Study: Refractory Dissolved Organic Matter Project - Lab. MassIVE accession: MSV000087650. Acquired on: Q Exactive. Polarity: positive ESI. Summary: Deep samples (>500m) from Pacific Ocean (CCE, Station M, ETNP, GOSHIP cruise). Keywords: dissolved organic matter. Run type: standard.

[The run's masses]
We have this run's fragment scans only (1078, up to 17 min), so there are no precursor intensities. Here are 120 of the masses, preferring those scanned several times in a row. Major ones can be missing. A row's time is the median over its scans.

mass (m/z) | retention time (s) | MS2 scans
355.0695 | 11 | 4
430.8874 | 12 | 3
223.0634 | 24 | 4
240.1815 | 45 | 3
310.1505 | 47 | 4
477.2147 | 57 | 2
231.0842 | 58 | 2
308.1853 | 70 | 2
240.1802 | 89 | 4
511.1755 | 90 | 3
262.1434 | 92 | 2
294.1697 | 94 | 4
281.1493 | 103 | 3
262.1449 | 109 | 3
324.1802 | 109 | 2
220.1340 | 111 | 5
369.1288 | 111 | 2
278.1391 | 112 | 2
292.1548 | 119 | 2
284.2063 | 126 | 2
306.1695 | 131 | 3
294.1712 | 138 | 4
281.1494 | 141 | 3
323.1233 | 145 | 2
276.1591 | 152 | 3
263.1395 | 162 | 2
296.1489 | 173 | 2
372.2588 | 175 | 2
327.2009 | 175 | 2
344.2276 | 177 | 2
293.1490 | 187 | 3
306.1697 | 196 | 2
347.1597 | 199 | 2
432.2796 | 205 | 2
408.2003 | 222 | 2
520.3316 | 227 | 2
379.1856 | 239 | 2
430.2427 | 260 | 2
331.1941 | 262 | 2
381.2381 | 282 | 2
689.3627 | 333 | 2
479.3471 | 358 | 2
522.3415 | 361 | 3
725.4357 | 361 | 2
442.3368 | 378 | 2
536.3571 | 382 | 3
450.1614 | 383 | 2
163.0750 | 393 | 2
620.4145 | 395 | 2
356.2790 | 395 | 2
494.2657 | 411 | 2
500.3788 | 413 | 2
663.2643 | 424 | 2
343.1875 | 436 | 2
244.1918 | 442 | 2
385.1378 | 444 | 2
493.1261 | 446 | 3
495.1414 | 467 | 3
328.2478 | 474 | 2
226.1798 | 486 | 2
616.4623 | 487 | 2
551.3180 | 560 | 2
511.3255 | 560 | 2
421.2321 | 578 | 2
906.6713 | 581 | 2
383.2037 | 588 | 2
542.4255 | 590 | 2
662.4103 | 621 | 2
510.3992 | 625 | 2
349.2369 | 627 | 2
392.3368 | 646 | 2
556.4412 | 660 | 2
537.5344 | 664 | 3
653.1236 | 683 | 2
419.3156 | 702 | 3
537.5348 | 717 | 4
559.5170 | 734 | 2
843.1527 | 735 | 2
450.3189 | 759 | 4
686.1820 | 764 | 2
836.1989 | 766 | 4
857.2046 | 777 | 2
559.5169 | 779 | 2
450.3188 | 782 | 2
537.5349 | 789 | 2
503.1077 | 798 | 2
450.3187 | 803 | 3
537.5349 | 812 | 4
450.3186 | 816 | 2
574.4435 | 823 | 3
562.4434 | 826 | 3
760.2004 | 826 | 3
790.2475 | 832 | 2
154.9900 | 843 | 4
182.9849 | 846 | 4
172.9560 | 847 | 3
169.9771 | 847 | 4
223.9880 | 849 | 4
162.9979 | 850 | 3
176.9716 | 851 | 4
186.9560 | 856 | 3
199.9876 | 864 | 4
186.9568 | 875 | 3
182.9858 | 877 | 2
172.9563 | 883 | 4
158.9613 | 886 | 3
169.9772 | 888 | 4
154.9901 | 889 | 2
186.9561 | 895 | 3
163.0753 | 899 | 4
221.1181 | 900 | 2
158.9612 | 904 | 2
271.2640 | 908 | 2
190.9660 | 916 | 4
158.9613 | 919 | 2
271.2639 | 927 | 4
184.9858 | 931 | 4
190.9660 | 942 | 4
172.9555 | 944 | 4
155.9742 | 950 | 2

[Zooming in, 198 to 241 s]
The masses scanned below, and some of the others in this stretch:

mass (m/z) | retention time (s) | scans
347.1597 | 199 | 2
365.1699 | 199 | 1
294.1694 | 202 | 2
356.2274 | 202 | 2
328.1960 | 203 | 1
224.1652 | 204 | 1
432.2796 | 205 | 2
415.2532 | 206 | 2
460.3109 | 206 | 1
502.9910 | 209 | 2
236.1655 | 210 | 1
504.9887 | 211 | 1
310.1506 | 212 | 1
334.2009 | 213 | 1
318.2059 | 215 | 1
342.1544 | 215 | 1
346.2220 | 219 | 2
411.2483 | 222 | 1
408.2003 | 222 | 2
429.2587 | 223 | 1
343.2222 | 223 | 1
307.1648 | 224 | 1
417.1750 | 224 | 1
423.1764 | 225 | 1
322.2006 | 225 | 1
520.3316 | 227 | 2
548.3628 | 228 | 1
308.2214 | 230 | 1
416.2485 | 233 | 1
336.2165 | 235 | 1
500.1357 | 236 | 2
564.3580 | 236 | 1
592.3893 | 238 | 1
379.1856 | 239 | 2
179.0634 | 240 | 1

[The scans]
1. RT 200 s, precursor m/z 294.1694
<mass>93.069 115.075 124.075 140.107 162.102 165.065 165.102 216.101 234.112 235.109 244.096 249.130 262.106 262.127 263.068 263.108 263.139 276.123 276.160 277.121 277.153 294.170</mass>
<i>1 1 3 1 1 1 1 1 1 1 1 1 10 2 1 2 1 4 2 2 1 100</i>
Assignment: Tentative composition C16H24NO4+. The call may need more than this one scan.

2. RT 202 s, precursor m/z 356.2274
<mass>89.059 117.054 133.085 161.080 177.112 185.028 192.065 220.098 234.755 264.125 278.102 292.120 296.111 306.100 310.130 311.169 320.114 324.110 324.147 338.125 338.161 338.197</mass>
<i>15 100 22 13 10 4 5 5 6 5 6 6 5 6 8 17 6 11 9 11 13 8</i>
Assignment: Precursor loses C2H7N to 311.169. Candidate ion formulas, none certain: C15H34NO8+, score 0.50. Assuming C15H34NO8+: peaks explained: 311.169 C13H27O8+, 177.112 C8H17O4+, 161.080 C7H13O4+, 133.085 C6H13O3+, 117.054 C5H9O3+, 89.059 C4H9O2+. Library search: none.

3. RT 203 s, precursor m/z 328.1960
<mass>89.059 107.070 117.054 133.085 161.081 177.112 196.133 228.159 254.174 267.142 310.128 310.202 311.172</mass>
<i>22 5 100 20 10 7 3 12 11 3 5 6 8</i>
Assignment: Likely COC(=O)COCCOCCOCCOCCOCCO (C13H26O8, [M+NH4]+). Class: Carboxylic acids and derivatives.
Peak formulas, by exact mass:
  m/z 228.159 C12H22NO3+
  m/z 177.112 C8H17O4+ (piece *CCOCCOCCOCCO)
  m/z 161.081 C7H13O4+
  m/z 133.085 C6H13O3+ (piece *CCOCCOCCO)
  m/z 117.054 C5H9O3+
  m/z 107.070 C4H11O3+
  m/z 89.059 C4H9O2+ (piece *CCOCCO)
Candidates for C13H26O8 [M+NH4]+, with the chance of each:
  COC(=O)COCCOCCOCCOCCOCCO 0.70
  not listed 0.30

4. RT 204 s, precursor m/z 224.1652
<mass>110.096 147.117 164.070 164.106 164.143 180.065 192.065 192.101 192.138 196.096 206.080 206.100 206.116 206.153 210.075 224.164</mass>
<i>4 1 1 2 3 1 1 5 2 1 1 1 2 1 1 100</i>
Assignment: The ion is C13H22NO2+.

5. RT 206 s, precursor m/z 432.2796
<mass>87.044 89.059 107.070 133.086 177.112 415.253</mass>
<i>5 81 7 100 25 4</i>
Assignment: Likely Nonaethylene glycol, OCCOCCOCCOCCOCCOCCOCCOCCOCCO (C18H38O10, [M+NH4]+). Class: Organooxygen compounds.
Peak formulas, by exact mass:
  m/z 177.112 C8H17O4+ (piece *CCOCCOCCOCCO)
  m/z 133.086 C6H13O3+ (piece *CCOCCOCCO)
  m/z 107.070 C4H11O3+ (piece *OCCOCCO)
  m/z 89.059 C4H9O2+ (piece *CCOCCO)
  m/z 87.044 C4H7O2+
Candidates for C18H38O10 [M+NH4]+, with the chance of each:
  Nonaethylene glycol, OCCOCCOCCOCCOCCOCCOCCOCCOCCO 0.88
  not listed 0.12

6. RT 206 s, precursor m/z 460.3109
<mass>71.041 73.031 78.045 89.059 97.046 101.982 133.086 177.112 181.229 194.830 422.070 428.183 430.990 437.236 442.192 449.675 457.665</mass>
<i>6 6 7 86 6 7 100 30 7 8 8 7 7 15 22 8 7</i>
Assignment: Ion C20H46NO10+, likely [M+NH4]+ of C20H42O10; structure open. Class: Organooxygen compounds. This scan alone may not settle the call.
Peak formulas, by exact mass:
  m/z 177.112 C8H17O4+
  m/z 133.086 C6H13O3+
  m/z 89.059 C4H9O2+
Candidates for C20H42O10 [M+NH4]+, with the chance of each:
  OCCOCCOCCOCCOCCCCOCCOCCOCCOCCO 0.26
  PEG-10EO, CCOCCOCCOCCOCCOCCOCCOCCOCCOCCO 0.07
  not listed 0.67

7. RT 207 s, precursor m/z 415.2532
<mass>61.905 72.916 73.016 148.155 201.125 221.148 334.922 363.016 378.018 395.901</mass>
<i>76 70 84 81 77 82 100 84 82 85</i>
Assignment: Elutes with scan 5, and the two masses fit one molecule, C18H38O10, as [M+NH4]+ there and [M+H]+ here. That would make the ion C18H39O10+.

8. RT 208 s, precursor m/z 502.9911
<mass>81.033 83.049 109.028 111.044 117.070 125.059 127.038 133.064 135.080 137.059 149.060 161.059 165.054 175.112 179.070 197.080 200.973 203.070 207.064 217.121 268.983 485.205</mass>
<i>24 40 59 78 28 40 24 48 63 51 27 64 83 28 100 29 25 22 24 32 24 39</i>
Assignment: By mass alone: 137.059 C8H9O2+, 135.080 C9H11O+, 125.059 C7H9O2+, 117.070 C9H9+, 111.044 C6H7O2+, 109.028 C6H5O2+, 83.049 C5H7O+, 81.033 C5H5O+. Formula: undetermined. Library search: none.

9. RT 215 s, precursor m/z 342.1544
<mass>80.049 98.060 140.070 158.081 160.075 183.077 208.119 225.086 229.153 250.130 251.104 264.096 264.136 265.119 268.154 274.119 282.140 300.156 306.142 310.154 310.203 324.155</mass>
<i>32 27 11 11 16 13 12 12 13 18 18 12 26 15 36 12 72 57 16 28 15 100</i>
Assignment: The ion is C16H24NO7+. This scan alone may not settle the call.

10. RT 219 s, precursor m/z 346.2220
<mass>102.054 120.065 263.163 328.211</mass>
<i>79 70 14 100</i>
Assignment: Ion C17H32NO6+, likely [M+H]+ of C17H31NO6; structure open.
Peak formulas, by exact mass:
  m/z 328.211 C17H30NO5+ (loss of H2O)
  m/z 263.163 C16H23O3+
  m/z 120.065 C4H10NO3+
  m/z 102.054 C4H8NO2+

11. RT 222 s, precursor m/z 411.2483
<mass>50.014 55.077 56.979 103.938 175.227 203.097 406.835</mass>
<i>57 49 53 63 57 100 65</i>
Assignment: The ion is C21H35N2O6+. This ion alone may not settle the call.

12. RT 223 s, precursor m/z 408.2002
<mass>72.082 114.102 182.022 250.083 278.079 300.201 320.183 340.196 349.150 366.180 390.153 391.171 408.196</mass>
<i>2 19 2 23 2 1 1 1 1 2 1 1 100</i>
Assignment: By mass alone: 114.102 C5H12N3+. Candidate ion formulas, none certain: C16H31ClN5O5+, score 0.11; C20H27N5NaO3+, score 0.08. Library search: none.

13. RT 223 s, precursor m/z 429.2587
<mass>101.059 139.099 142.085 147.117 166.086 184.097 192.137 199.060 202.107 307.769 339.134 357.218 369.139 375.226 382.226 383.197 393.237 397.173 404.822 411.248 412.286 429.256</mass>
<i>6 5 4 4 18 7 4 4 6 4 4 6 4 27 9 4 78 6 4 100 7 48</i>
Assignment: Ion C21H37N2O7+, likely [M+H]+ of C21H36N2O7; structure open.
Peak formulas, by exact mass:
  m/z 429.256 precursor
  m/z 411.248 C21H35N2O6+ (loss of H2O)
  m/z 393.237 C21H33N2O5+ (loss of 2 H2O)
  m/z 375.226 C21H31N2O4+ (loss of 3 H2O)
  m/z 202.107 C9H16NO4+
  m/z 199.060 C9H11O5+
  m/z 192.137 C12H18NO+
  m/z 184.097 C9H14NO3+
  m/z 166.086 C9H12NO2+
  m/z 147.117 C11H15+
  m/z 101.059 C5H9O2+

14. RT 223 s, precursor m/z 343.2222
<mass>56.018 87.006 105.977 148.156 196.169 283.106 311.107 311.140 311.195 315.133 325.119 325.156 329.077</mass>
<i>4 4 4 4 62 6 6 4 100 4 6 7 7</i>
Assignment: Precursor loses CH4O to 311.195. Candidate ion formulas, none certain: C17H31N2O5+, score 0.33. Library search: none.

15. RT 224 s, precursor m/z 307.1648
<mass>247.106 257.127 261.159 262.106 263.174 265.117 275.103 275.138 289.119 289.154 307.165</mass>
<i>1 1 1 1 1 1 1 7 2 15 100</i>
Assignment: Ion C16H23N2O4+, likely [M+H]+ of C16H22N2O4; structure open.
Peak formulas, by exact mass:
  m/z 307.165 precursor
  m/z 289.154 C16H21N2O3+ (loss of H2O)
  m/z 275.138 C15H19N2O3+ (loss of CH4O)
  m/z 265.117 C13H17N2O4+ (loss of C3H6)
  m/z 263.174 C15H23N2O2+ (loss of CO2)
  m/z 262.106 C14H16NO4+ (loss of C2H7N)
  m/z 261.159 C15H21N2O2+ (loss of CH2O2)
  m/z 257.127 C15H17N2O2+

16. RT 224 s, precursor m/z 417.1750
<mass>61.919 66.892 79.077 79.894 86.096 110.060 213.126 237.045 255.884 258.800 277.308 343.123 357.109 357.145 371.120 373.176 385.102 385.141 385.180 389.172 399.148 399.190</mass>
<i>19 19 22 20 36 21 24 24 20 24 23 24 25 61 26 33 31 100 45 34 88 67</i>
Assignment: By mass alone: 110.060 C6H8NO+, 86.096 C5H12N+. Formula: undetermined. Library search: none.

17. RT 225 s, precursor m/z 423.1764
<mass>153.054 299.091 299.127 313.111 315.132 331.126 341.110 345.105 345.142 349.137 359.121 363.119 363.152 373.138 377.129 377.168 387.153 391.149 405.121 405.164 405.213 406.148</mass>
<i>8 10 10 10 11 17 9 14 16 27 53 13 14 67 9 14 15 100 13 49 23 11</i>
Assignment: Tentative composition C20H27N2O8+.
Peak formulas, by exact mass:
  m/z 406.148 C20H24NO8+ (loss of NH3)
  m/z 405.164 C20H25N2O7+ (loss of H2O)
  m/z 391.149 C19H23N2O7+ (loss of CH4O)
  m/z 387.153 C20H23N2O6+ (loss of 2 H2O)
  m/z 373.138 C19H21N2O6+
  m/z 363.119 C17H19N2O7+ (loss of C3H8O)
  m/z 349.137 C17H21N2O6+ (loss of C3H6O2)
  m/z 345.142 C15H23NO8+•
  m/z 331.126 C14H21NO8+•
  m/z 315.132 C17H19N2O4+
  m/z 299.127 C18H19O4+
  m/z 299.091 C17H15O5+
  m/z 153.054 C8H9O3+

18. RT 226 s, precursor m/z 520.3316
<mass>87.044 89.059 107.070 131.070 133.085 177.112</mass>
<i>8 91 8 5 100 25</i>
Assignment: Level 2: undecaethylene glycol | C22H46O12 | [M+NH4]+ | OCCOCCOCCOCCOCCOCCOCCOCCOCCOCCOCCO. Compound class: Organic oxygen compounds / Organooxygen compounds.
Peak formulas, by exact mass:
  m/z 177.112 C8H17O4+ (piece *CCOCCOCCOCCO)
  m/z 133.085 C6H13O3+ (piece *CCOCCOCCO)
  m/z 131.070 C6H11O3+
  m/z 89.059 C4H9O2+ (piece *CCOCCO)
  m/z 87.044 C4H7O2+

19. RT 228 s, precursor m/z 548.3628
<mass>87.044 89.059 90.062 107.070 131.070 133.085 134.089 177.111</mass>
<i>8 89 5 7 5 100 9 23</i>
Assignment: Ion C24H54NO12+, likely [M+NH4]+ of C24H50O12; structure open. Class: Organooxygen compounds.
Peak formulas, by exact mass:
  m/z 177.111 C8H17O4+
  m/z 133.085 C6H13O3+
  m/z 131.070 C6H11O3+
  m/z 107.070 C4H11O3+
  m/z 89.059 C4H9O2+
  m/z 87.044 C4H7O2+
Candidates for C24H50O12 [M+NH4]+, with the chance of each:
  CCOCCOCCOCCOCCOCCOCCOCCOCCOCCOCCOCCO (in silico) 0.13
  not listed 0.87

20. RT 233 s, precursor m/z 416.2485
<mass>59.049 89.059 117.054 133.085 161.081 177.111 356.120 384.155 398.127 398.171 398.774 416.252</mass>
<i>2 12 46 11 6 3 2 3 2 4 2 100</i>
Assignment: By mass alone: 161.081 C7H13O4+, 133.085 C6H13O3+, 117.054 C5H9O3+, 89.059 C4H9O2+. Candidate ion formulas, none certain: C17H38NO10+, score 0.42. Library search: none.

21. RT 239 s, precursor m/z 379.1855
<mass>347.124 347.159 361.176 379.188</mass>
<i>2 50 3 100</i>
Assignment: Formula only (level 4): C19H26N2O6, [M+H]+.
Peak formulas, by exact mass:
  m/z 379.188 precursor
  m/z 347.159 C18H23N2O5+ (loss of CH4O)

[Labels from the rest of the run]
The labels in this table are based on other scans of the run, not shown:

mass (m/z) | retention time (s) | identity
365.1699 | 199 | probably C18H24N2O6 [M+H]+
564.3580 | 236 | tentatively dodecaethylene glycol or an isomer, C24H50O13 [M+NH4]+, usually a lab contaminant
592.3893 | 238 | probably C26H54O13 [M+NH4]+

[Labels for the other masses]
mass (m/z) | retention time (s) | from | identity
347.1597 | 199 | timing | probably [M+H-H2O]+ of the molecule that gives 365.1699 (C18H24N2O6)
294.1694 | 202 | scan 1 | tentatively C16H24NO4+
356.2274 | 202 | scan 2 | unknown
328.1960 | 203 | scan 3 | likely COC(=O)COCCOCCOCCOCCOCCO, C13H26O8 [M+NH4]+, usually a lab contaminant
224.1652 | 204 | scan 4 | probably C13H22NO2+
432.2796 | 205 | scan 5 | likely Nonaethylene glycol, C18H38O10 [M+NH4]+, usually a lab contaminant
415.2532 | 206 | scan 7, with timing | probably [M+H]+ of the molecule that gives 432.2796 (likely Nonaethylene glycol), usually a lab contaminant
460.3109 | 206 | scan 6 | probably C20H42O10 [M+NH4]+, in a PEG-type series, so probably a contaminant
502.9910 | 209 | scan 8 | unknown
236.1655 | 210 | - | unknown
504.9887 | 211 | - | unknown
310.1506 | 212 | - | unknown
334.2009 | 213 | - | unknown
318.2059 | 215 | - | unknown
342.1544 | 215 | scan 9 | probably C16H24NO7+
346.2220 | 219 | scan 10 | probably C17H31NO6 [M+H]+
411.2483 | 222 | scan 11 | probably C21H35N2O6+
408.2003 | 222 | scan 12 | unknown
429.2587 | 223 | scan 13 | probably C21H36N2O7 [M+H]+
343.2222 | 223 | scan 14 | unknown
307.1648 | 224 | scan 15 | probably C16H22N2O4 [M+H]+
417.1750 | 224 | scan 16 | unknown
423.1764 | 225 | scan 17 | tentatively C20H27N2O8+
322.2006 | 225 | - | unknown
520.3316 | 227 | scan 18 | putatively undecaethylene glycol, C22H46O12 [M+NH4]+, usually a lab contaminant
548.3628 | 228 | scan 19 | probably C24H50O12 [M+NH4]+
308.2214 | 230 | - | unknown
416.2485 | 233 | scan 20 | unknown
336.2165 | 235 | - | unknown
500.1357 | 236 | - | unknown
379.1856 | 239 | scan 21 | probably C19H26N2O6 [M+H]+
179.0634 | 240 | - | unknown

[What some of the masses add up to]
- At 199 s, 2 masses probably come from one molecule, C18H24N2O6: 365.1699 [M+H]+ and 347.1597 [M+H-H2O]+.
- At 205 s, 2 masses probably come from one molecule, likely Nonaethylene glycol (C18H38O10), usually a lab contaminant: 432.2796 [M+NH4]+ and 415.2532 [M+H]+.